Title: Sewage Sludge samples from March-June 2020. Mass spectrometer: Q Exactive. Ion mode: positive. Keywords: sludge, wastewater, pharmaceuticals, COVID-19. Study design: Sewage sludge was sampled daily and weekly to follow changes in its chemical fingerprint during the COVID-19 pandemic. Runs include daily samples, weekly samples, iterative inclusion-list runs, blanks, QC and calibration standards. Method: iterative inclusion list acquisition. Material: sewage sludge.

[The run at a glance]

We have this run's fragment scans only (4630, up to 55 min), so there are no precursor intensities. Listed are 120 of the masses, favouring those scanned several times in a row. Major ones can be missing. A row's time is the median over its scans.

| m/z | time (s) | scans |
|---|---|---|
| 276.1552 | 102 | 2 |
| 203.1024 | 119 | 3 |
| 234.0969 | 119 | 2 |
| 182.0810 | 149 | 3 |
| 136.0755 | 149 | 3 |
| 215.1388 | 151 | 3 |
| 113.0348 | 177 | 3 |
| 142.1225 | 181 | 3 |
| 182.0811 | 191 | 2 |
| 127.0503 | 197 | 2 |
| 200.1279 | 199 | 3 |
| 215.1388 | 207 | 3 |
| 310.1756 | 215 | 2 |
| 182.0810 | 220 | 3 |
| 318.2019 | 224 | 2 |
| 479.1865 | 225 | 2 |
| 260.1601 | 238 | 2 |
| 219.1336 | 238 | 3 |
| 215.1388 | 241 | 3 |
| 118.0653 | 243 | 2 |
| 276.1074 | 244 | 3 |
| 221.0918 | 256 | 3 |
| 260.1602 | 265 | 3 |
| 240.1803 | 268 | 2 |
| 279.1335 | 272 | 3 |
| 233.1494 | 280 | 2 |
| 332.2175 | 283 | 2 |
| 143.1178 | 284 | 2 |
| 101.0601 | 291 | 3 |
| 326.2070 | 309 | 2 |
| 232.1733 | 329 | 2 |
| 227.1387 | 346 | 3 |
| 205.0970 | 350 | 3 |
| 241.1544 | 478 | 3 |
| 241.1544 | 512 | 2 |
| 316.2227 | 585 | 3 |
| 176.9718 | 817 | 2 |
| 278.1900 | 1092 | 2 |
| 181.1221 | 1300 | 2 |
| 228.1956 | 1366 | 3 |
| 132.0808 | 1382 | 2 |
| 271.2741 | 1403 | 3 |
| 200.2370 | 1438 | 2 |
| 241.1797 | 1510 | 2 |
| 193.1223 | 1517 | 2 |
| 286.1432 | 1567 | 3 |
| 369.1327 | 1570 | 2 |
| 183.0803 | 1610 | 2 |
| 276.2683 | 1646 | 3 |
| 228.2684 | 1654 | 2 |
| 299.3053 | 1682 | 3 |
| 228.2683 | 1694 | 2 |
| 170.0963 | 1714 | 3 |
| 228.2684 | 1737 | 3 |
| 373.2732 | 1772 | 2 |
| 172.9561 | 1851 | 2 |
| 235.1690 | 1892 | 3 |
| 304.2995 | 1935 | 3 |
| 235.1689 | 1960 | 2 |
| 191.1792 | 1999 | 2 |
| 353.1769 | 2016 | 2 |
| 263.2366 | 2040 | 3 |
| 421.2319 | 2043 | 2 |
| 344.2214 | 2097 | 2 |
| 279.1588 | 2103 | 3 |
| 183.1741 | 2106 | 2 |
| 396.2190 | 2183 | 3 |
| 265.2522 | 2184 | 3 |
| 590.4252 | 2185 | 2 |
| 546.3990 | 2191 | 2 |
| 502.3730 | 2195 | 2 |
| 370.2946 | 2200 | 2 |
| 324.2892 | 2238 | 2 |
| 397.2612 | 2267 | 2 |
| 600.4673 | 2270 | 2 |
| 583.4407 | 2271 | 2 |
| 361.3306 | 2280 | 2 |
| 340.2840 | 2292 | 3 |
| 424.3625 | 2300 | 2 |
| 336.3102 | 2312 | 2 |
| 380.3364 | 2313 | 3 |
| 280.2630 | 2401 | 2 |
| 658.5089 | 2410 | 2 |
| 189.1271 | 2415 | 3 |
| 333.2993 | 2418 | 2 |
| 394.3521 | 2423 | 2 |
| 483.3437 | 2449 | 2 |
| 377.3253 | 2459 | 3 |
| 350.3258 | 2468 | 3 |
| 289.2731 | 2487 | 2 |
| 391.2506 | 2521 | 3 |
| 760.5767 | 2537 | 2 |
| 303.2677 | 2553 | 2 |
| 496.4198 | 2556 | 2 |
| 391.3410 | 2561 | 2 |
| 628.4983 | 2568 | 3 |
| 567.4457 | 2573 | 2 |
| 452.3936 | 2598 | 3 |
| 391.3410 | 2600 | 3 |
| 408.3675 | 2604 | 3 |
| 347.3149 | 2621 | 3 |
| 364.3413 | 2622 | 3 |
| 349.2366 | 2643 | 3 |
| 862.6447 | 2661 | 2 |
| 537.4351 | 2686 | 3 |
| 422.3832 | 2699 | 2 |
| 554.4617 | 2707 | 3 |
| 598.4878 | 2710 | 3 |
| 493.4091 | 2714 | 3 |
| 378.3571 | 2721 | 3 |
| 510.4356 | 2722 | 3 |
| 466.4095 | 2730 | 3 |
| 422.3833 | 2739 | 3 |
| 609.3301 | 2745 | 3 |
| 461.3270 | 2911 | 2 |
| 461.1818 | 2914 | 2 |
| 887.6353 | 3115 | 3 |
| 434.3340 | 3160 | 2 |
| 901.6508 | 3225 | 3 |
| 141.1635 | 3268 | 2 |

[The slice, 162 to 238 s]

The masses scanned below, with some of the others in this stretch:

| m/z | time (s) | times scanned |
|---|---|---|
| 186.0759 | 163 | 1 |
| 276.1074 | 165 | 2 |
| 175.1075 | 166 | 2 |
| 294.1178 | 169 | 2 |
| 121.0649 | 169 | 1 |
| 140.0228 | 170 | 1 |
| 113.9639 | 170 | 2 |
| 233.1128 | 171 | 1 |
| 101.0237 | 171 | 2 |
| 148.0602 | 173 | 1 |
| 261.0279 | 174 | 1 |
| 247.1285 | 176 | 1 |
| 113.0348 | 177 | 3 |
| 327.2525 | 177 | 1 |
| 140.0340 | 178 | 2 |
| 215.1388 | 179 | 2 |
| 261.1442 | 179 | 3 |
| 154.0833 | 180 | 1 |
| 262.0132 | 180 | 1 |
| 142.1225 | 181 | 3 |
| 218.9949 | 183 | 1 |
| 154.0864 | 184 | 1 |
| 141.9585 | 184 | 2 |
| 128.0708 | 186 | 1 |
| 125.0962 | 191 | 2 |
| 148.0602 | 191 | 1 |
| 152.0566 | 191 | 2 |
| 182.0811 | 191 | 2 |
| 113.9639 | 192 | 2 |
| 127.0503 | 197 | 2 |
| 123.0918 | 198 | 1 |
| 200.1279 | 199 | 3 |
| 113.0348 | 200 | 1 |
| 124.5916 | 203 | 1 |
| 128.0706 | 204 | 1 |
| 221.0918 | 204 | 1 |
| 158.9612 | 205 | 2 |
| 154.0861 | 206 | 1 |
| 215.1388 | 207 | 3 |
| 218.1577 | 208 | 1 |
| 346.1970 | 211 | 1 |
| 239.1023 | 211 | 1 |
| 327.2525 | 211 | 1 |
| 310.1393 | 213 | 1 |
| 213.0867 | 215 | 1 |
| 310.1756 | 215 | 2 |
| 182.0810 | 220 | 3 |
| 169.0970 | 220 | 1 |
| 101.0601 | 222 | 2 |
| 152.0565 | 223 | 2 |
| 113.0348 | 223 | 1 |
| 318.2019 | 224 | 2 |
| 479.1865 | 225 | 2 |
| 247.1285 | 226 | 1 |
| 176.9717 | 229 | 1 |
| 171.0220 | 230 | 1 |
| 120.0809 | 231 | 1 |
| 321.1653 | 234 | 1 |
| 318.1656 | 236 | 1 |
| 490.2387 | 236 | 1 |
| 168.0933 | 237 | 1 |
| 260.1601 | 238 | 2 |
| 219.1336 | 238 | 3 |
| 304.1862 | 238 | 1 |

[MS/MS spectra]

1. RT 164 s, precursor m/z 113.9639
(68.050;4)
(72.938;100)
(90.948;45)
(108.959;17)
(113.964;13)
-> Reads as iron adduct ion (FeC2H4NO+).

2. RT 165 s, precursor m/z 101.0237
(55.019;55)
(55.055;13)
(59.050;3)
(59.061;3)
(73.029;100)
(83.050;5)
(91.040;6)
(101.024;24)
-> Mass differences fit CO to 73.029, CH2O2 to 55.019. No formula scored well. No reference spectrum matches.

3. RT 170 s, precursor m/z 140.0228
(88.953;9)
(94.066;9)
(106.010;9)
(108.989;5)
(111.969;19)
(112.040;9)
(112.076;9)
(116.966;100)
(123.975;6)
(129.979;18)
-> Likely inorganic or metal-containing ion.

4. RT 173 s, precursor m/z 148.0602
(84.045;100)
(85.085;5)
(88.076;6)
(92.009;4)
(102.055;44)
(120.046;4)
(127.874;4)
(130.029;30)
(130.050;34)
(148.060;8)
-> Best structure, with high confidence: glutamic acid, NC(CCC(=O)O)C(=O)O (C5H9NO4, [M+H]+).
Peak assignments: 84.045 C4H6NO+ (loss of CH2O2 + H2O); 102.055 C4H8NO2+ (loss of CH2O2); 130.050 C5H8NO3+ (loss of H2O); 148.060 C5H10NO4+ (precursor)
Chance of each structure for C5H9NO4 [M+H]+: 0.91 glutamic acid, NC(CCC(=O)O)C(=O)O; 0.09 other

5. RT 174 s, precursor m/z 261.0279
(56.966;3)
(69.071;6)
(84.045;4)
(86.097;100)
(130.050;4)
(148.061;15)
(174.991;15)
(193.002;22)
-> No formula scored well. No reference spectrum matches.

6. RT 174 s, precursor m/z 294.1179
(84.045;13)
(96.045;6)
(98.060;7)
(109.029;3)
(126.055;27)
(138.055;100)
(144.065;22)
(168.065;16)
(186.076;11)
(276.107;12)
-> Putatively N-Acetylmuramic Acid (C11H19NO8, [M+H]+): CC(=O)NC1C(O)OC(CO)C(O)C1OC(C)C(=O)O.
Peak assignments: 84.045 C4H6NO+; 96.045 C5H6NO+; 98.060 C5H8NO+; 109.029 C6H5O2+; 126.055 C6H8NO2+; 138.055 C7H8NO2+; 144.065 C6H10NO3+; 168.065 C8H10NO3+; 186.076 C8H12NO4+

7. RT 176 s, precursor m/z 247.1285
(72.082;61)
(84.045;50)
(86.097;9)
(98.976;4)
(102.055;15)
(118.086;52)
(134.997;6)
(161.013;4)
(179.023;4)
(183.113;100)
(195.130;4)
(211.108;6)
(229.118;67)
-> Tentatively H-glu-val-oh, CC(C)C(NC(=O)C(N)CCC(=O)O)C(=O)O or a related isomer (C10H18N2O5, [M+H]+). Class: Carboxylic acids and derivatives.
Peak assignments: 72.082 C4H10N+; 84.045 C4H6NO+; 86.097 C5H12N+; 102.055 C4H8NO2+; 118.086 C5H12NO2+; 183.113 C9H15N2O2+ (loss of CH2O2 + H2O); 211.108 C10H15N2O3+ (loss of 2 H2O); 229.118 C10H17N2O4+ (loss of H2O)

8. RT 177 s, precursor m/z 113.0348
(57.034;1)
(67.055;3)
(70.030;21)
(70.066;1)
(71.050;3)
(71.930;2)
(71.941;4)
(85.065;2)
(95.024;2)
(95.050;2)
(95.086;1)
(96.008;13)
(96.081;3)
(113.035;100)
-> [M+H]+ of C4H4N2O2; best candidate, uncertain: Uracil, O=c1cc[nH]c(=O)[nH]1.
Peak assignments: 57.034 C3H5O+ (loss of CN2O); 70.030 C3H4NO+ (loss of HNCO); 95.024 C4H3N2O+ (loss of H2O); 96.008 C4H2NO2+ (loss of NH3); 113.035 C4H5N2O2+ (precursor)
Chance of each structure for C4H4N2O2 [M+H]+: 0.62 Uracil, O=c1cc[nH]c(=O)[nH]1; 0.38 other

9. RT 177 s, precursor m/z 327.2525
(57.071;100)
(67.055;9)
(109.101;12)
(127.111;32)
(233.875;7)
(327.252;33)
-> Best ion formula, uncertain: C19H35O4+.
Peak assignments: 57.071 C4H9+; 67.055 C5H7+; 109.101 C8H13+; 127.111 C8H15O+; 327.252 C19H35O4+ (precursor)

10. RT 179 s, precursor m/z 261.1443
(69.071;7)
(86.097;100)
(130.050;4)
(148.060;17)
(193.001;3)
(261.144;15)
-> [M+H]+ of C11H20N2O5; probably Leu-Glu, CC(C)CC(N)C(=O)NC(CCC(=O)O)C(=O)O or a near isomer. Class: Carboxylic acids and derivatives.
Peak assignments: 69.071 C5H9+; 86.097 C5H12N+; 130.050 C5H8NO3+; 148.060 C5H10NO4+; 261.144 C11H21N2O5+ (precursor)

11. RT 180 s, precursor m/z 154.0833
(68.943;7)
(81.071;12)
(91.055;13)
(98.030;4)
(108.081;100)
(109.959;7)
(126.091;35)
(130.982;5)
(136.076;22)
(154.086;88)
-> C8H12NO2+; most likely C8H11NO2 as [M+H]+. No structure assigned.
Peak assignments: 81.071 C6H9+ (loss of C2H3NO2); 91.055 C7H7+ (loss of CH5NO2); 108.081 C7H10N+ (loss of CH2O2); 126.091 C7H12NO+ (loss of CO); 136.076 C8H10NO+ (loss of H2O); 154.086 C8H12NO2+ (precursor)

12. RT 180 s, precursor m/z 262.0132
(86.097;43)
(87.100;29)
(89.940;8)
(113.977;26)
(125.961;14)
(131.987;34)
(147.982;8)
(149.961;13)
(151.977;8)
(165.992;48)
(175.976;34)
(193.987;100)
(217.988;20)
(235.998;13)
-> Likely inorganic or metal-containing ion.

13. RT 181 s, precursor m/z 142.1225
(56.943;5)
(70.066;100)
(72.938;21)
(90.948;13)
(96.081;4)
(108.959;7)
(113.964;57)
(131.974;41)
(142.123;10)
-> Composition C8H16NO+; not identified further. Much of the strong signal is not assigned to this ion.

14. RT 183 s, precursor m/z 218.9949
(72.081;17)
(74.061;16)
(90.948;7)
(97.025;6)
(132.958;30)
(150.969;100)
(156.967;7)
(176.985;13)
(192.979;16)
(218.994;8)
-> Likely inorganic or metal-containing ion.

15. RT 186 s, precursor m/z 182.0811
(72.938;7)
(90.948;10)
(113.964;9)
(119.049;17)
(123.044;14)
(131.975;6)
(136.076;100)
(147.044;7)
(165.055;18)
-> Tyrosine, C9H11NO3, [M+H]+, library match (level 2). SMILES NC(Cc1ccc(O)cc1)C(=O)O.
Peak assignments: 119.049 C8H7O+ (loss of CH5NO2); 123.044 C7H7O2+ (loss of C2H5NO); 136.076 C8H10NO+ (loss of CH2O2); 147.044 C9H7O2+ (loss of H2O + NH3); 165.055 C9H9O3+ (loss of NH3)

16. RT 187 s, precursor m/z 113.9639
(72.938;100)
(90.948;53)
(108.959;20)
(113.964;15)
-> Reads as iron adduct ion (FeC2H4NO+).

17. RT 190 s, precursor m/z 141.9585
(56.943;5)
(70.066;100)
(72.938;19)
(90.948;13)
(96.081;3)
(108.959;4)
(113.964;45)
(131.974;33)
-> Likely inorganic or metal-containing ion.

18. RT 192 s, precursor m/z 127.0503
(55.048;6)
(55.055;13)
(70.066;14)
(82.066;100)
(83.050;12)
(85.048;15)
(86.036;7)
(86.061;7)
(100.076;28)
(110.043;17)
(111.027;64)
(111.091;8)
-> No formula scored well. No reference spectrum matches.

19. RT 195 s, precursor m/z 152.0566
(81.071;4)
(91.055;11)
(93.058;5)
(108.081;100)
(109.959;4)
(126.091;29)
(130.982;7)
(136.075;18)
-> Best ion formula, uncertain: C5H6N5O+. A better scan would help confirm this. Much of the strong signal is not assigned to this ion.

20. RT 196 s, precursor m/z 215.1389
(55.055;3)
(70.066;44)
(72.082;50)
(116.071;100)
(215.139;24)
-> [M+H]+ of C10H18N2O3; probably Valylproline, CC(C)C(N)C(=O)N1CCCC1C(=O)O or a near isomer. Class: Carboxylic acids and derivatives.
Peak assignments: 70.066 C4H8N+; 72.082 C4H10N+; 116.071 C5H10NO2+ (loss of C5H9NO); 215.139 C10H19N2O3+ (precursor)

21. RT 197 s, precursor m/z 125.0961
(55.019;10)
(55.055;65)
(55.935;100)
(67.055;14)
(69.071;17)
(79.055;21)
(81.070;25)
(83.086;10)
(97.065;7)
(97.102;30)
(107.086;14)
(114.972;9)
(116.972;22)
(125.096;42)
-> Composition C8H13O+; not identified further.
Peak assignments: 55.019 C3H3O+ (loss of C5H10); 55.055 C4H7+ (loss of C4H6O); 67.055 C5H7+ (loss of C3H6O); 69.071 C5H9+ (loss of C3H4O); 79.055 C6H7+ (loss of C2H6O); 81.070 C6H9+ (loss of C2H4O); 83.086 C6H11+ (loss of C2H2O); 97.065 C6H9O+ (loss of C2H4); 97.102 C7H13+ (loss of CO); 107.086 C8H11+ (loss of H2O); 125.096 C8H13O+ (precursor)

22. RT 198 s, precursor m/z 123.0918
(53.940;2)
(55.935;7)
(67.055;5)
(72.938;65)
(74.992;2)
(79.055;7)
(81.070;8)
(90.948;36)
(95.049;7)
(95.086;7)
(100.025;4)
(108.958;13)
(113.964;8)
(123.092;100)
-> By mass alone: 95.086 C7H11+, 81.070 C6H9+, 79.055 C6H7+. No formula scored well. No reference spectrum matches.

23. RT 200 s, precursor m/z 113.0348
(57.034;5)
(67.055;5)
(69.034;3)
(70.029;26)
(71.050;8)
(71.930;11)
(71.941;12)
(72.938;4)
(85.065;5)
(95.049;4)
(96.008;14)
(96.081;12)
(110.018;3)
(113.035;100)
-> [M+H]+ of C4H4N2O2, probably Uracil, O=c1cc[nH]c(=O)[nH]1.

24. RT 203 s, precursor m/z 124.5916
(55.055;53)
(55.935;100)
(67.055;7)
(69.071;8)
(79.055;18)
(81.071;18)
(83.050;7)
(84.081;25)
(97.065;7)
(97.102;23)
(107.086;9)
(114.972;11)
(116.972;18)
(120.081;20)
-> No formula scored well. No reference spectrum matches.

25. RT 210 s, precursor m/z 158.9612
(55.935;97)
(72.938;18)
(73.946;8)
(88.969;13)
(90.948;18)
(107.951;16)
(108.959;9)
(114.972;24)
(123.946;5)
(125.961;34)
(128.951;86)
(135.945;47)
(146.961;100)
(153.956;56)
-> Likely inorganic or metal-containing ion.

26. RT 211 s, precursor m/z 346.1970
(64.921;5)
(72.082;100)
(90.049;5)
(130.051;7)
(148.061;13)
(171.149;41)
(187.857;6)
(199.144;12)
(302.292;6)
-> Tentatively Val-Val-Glu, CC(C)C(N)C(=O)NC(C(=O)NC(CCC(=O)O)C(=O)O)C(C)C or a related isomer (C15H27N3O6, [M+H]+). Class: Polypeptides.
Peak assignments: 72.082 C4H10N+; 130.051 C5H8NO3+; 148.061 C5H10NO4+; 171.149 C9H19N2O+; 199.144 C10H19N2O2+

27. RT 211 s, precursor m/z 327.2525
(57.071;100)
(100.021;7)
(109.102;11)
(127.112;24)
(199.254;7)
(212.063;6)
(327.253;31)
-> Best ion formula, uncertain: C19H35O4+.
Peak assignments: 57.071 C4H9+; 109.102 C8H13+; 127.112 C8H15O+; 327.253 C19H35O4+ (precursor)

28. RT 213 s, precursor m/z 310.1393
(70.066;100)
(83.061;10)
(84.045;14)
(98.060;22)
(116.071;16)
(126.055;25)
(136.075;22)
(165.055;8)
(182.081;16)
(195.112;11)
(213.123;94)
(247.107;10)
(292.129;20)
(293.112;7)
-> Tentatively Gln-Tyr, NC(=O)CCC(N)C(=O)NC(Cc1ccc(O)cc1)C(=O)O or a related isomer (C14H19N3O5, [M+H]+). Class: Carboxylic acids and derivatives.
Peak assignments: 70.066 C4H8N+; 83.061 C4H7N2+; 84.045 C4H6NO+; 98.060 C5H8NO+; 116.071 C5H10NO2+; 126.055 C6H8NO2+; 136.075 C8H10NO+; 165.055 C9H9O3+; 182.081 C9H12NO3+; 213.123 C10H17N2O3+ (loss of C4H3NO2); 292.129 C14H18N3O4+ (loss of H2O)

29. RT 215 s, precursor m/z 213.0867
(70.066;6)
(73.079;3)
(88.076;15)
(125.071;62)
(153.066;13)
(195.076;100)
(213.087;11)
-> Tentatively O=C(O)CC1NC(=O)C2CCCN2C1=O or a related isomer (C9H12N2O4, [M+H]+). Class: Carboxylic acids and derivatives.
Peak assignments: 70.066 C4H8N+; 88.076 C4H10NO+; 125.071 C6H9N2O+ (loss of C3H4O3); 153.066 C7H9N2O2+ (loss of C2H4O2); 195.076 C9H11N2O3+ (loss of H2O); 213.087 C9H13N2O4+ (precursor)

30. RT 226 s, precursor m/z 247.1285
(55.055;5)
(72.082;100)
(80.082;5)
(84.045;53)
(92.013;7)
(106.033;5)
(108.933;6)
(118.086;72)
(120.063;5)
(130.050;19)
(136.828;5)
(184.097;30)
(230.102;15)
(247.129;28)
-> [M+H]+ of C10H18N2O5, probably gamma-glutamylvaline, CC(C)C(NC(=O)CCC(N)C(=O)O)C(=O)O. Class: Carboxylic acids and derivatives.
Peak assignments: 55.055 C4H7+; 72.082 C4H10N+ valine immonium; 84.045 C4H6NO+; 118.086 C5H12NO2+ (*NC(C(=O)O)C(C)C); 130.050 C5H8NO3+ (*C(=O)CCC(N)C(=O)O); 184.097 C9H14NO3+ (loss of CH5NO2); 247.129 C10H19N2O5+ (precursor)
Chance of each structure for C10H18N2O5 [M+H]+: 0.70 gamma-glutamylvaline, CC(C)C(NC(=O)CCC(N)C(=O)O)C(=O)O; 0.04 2-amino-5-[[(1S)-1-carboxybutyl]amino]-5-oxopentanoic acid, CCCC(NC(=O)CCC(N)C(=O)O)C(=O)O; 0.26 other

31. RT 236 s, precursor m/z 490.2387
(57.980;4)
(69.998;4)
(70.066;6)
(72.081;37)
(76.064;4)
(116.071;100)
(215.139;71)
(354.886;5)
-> C21H36N3O10+; most likely C21H35N3O10 as [M+H]+. No structure assigned. Class: Carboxylic acids and derivatives.
Peak assignments: 70.066 C4H8N+; 72.081 C4H10N+; 116.071 C5H10NO2+; 215.139 C10H19N2O3+

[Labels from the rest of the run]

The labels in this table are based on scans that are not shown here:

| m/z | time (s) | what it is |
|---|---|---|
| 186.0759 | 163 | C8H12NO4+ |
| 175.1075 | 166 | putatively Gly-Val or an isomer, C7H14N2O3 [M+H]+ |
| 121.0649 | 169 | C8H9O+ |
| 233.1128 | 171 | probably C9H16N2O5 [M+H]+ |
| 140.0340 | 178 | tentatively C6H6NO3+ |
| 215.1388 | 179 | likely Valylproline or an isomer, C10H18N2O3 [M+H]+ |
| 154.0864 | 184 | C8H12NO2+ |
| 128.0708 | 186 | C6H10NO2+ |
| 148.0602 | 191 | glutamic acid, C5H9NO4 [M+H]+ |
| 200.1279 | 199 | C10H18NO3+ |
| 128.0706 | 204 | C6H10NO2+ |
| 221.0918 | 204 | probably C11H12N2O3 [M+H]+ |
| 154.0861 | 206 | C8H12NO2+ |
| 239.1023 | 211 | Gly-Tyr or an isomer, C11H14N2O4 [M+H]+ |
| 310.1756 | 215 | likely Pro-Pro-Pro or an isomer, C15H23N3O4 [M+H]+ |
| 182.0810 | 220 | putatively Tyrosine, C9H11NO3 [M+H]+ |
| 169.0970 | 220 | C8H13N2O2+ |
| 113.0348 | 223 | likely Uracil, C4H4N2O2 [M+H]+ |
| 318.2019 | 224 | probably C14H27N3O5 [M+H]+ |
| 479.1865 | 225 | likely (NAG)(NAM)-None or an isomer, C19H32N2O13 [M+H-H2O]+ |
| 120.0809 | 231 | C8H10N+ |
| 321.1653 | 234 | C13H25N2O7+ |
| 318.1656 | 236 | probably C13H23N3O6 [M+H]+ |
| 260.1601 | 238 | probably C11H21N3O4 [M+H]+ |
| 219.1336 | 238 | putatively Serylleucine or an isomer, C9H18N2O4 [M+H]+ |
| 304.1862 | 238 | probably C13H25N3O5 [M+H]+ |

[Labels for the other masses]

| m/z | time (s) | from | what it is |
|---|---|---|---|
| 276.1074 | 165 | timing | probably [M+H-H2O]+ of the molecule that gives 294.1178 (putatively N-Acetylmuramic Acid) |
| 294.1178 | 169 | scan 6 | putatively N-Acetylmuramic Acid, C11H19NO8 [M+H]+ |
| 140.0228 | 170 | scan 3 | probably an inorganic or metal-containing ion |
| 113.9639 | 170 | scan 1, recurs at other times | probably an iron adduct ion (perhaps background, or a peak's tail) |
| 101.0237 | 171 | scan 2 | not assigned |
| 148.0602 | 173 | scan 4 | glutamic acid, C5H9NO4 [M+H]+ |
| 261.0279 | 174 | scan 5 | not assigned |
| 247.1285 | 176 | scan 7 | tentatively H-glu-val-oh or an isomer, C10H18N2O5 [M+H]+ |
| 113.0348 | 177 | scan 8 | tentatively Uracil, C4H4N2O2 [M+H]+ |
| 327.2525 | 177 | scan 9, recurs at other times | tentatively C19H35O4+ (perhaps background, or a peak's tail) |
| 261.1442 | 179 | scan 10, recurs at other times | likely Leu-Glu or an isomer, C11H20N2O5 [M+H]+ (perhaps background, or a peak's tail) |
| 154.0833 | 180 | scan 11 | probably C8H11NO2 [M+H]+ |
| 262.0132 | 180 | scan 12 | probably an inorganic or metal-containing ion |
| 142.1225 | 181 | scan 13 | probably C8H16NO+ (the spectrum may be mixed) |
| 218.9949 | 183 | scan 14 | probably an inorganic or metal-containing ion |
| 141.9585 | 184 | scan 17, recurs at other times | probably an inorganic or metal-containing ion (perhaps background, or a peak's tail) |
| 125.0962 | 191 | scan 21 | C8H13O+ |
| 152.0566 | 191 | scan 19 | tentatively C5H6N5O+ (the spectrum may be mixed) |
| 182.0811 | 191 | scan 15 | putatively Tyrosine, C9H11NO3 [M+H]+ |
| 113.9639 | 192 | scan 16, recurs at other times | probably an iron adduct ion (perhaps background, or a peak's tail) |
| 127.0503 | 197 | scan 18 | not assigned |
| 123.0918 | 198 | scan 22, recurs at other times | not assigned (perhaps background, or a peak's tail) |
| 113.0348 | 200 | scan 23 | likely Uracil, C4H4N2O2 [M+H]+ |
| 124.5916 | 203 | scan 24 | not assigned |
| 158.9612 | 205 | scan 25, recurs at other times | probably an inorganic or metal-containing ion (perhaps background, or a peak's tail) |
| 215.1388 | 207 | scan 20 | likely Valylproline or an isomer, C10H18N2O3 [M+H]+ |
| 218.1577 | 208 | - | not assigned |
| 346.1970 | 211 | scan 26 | tentatively Val-Val-Glu or an isomer, C15H27N3O6 [M+H]+ |
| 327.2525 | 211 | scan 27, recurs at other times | tentatively C19H35O4+ (perhaps background, or a peak's tail) |
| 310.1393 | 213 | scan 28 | tentatively Gln-Tyr or an isomer, C14H19N3O5 [M+H]+ |
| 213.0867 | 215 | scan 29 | tentatively O=C(O)CC1NC(=O)C2CCCN2C1=O or an isomer, C9H12N2O4 [M+H]+ |
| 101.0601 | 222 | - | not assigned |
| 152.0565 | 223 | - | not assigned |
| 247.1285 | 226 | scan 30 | likely gamma-glutamylvaline, C10H18N2O5 [M+H]+ |
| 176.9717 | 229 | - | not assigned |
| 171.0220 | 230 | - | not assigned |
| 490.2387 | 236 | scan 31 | probably C21H35N3O10 [M+H]+ |
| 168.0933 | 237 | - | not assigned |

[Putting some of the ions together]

- At 169 s, 2 masses probably come from one molecule, putatively N-Acetylmuramic Acid (C11H19NO8): 294.1178 [M+H]+ and 276.1074 [M+H-H2O]+.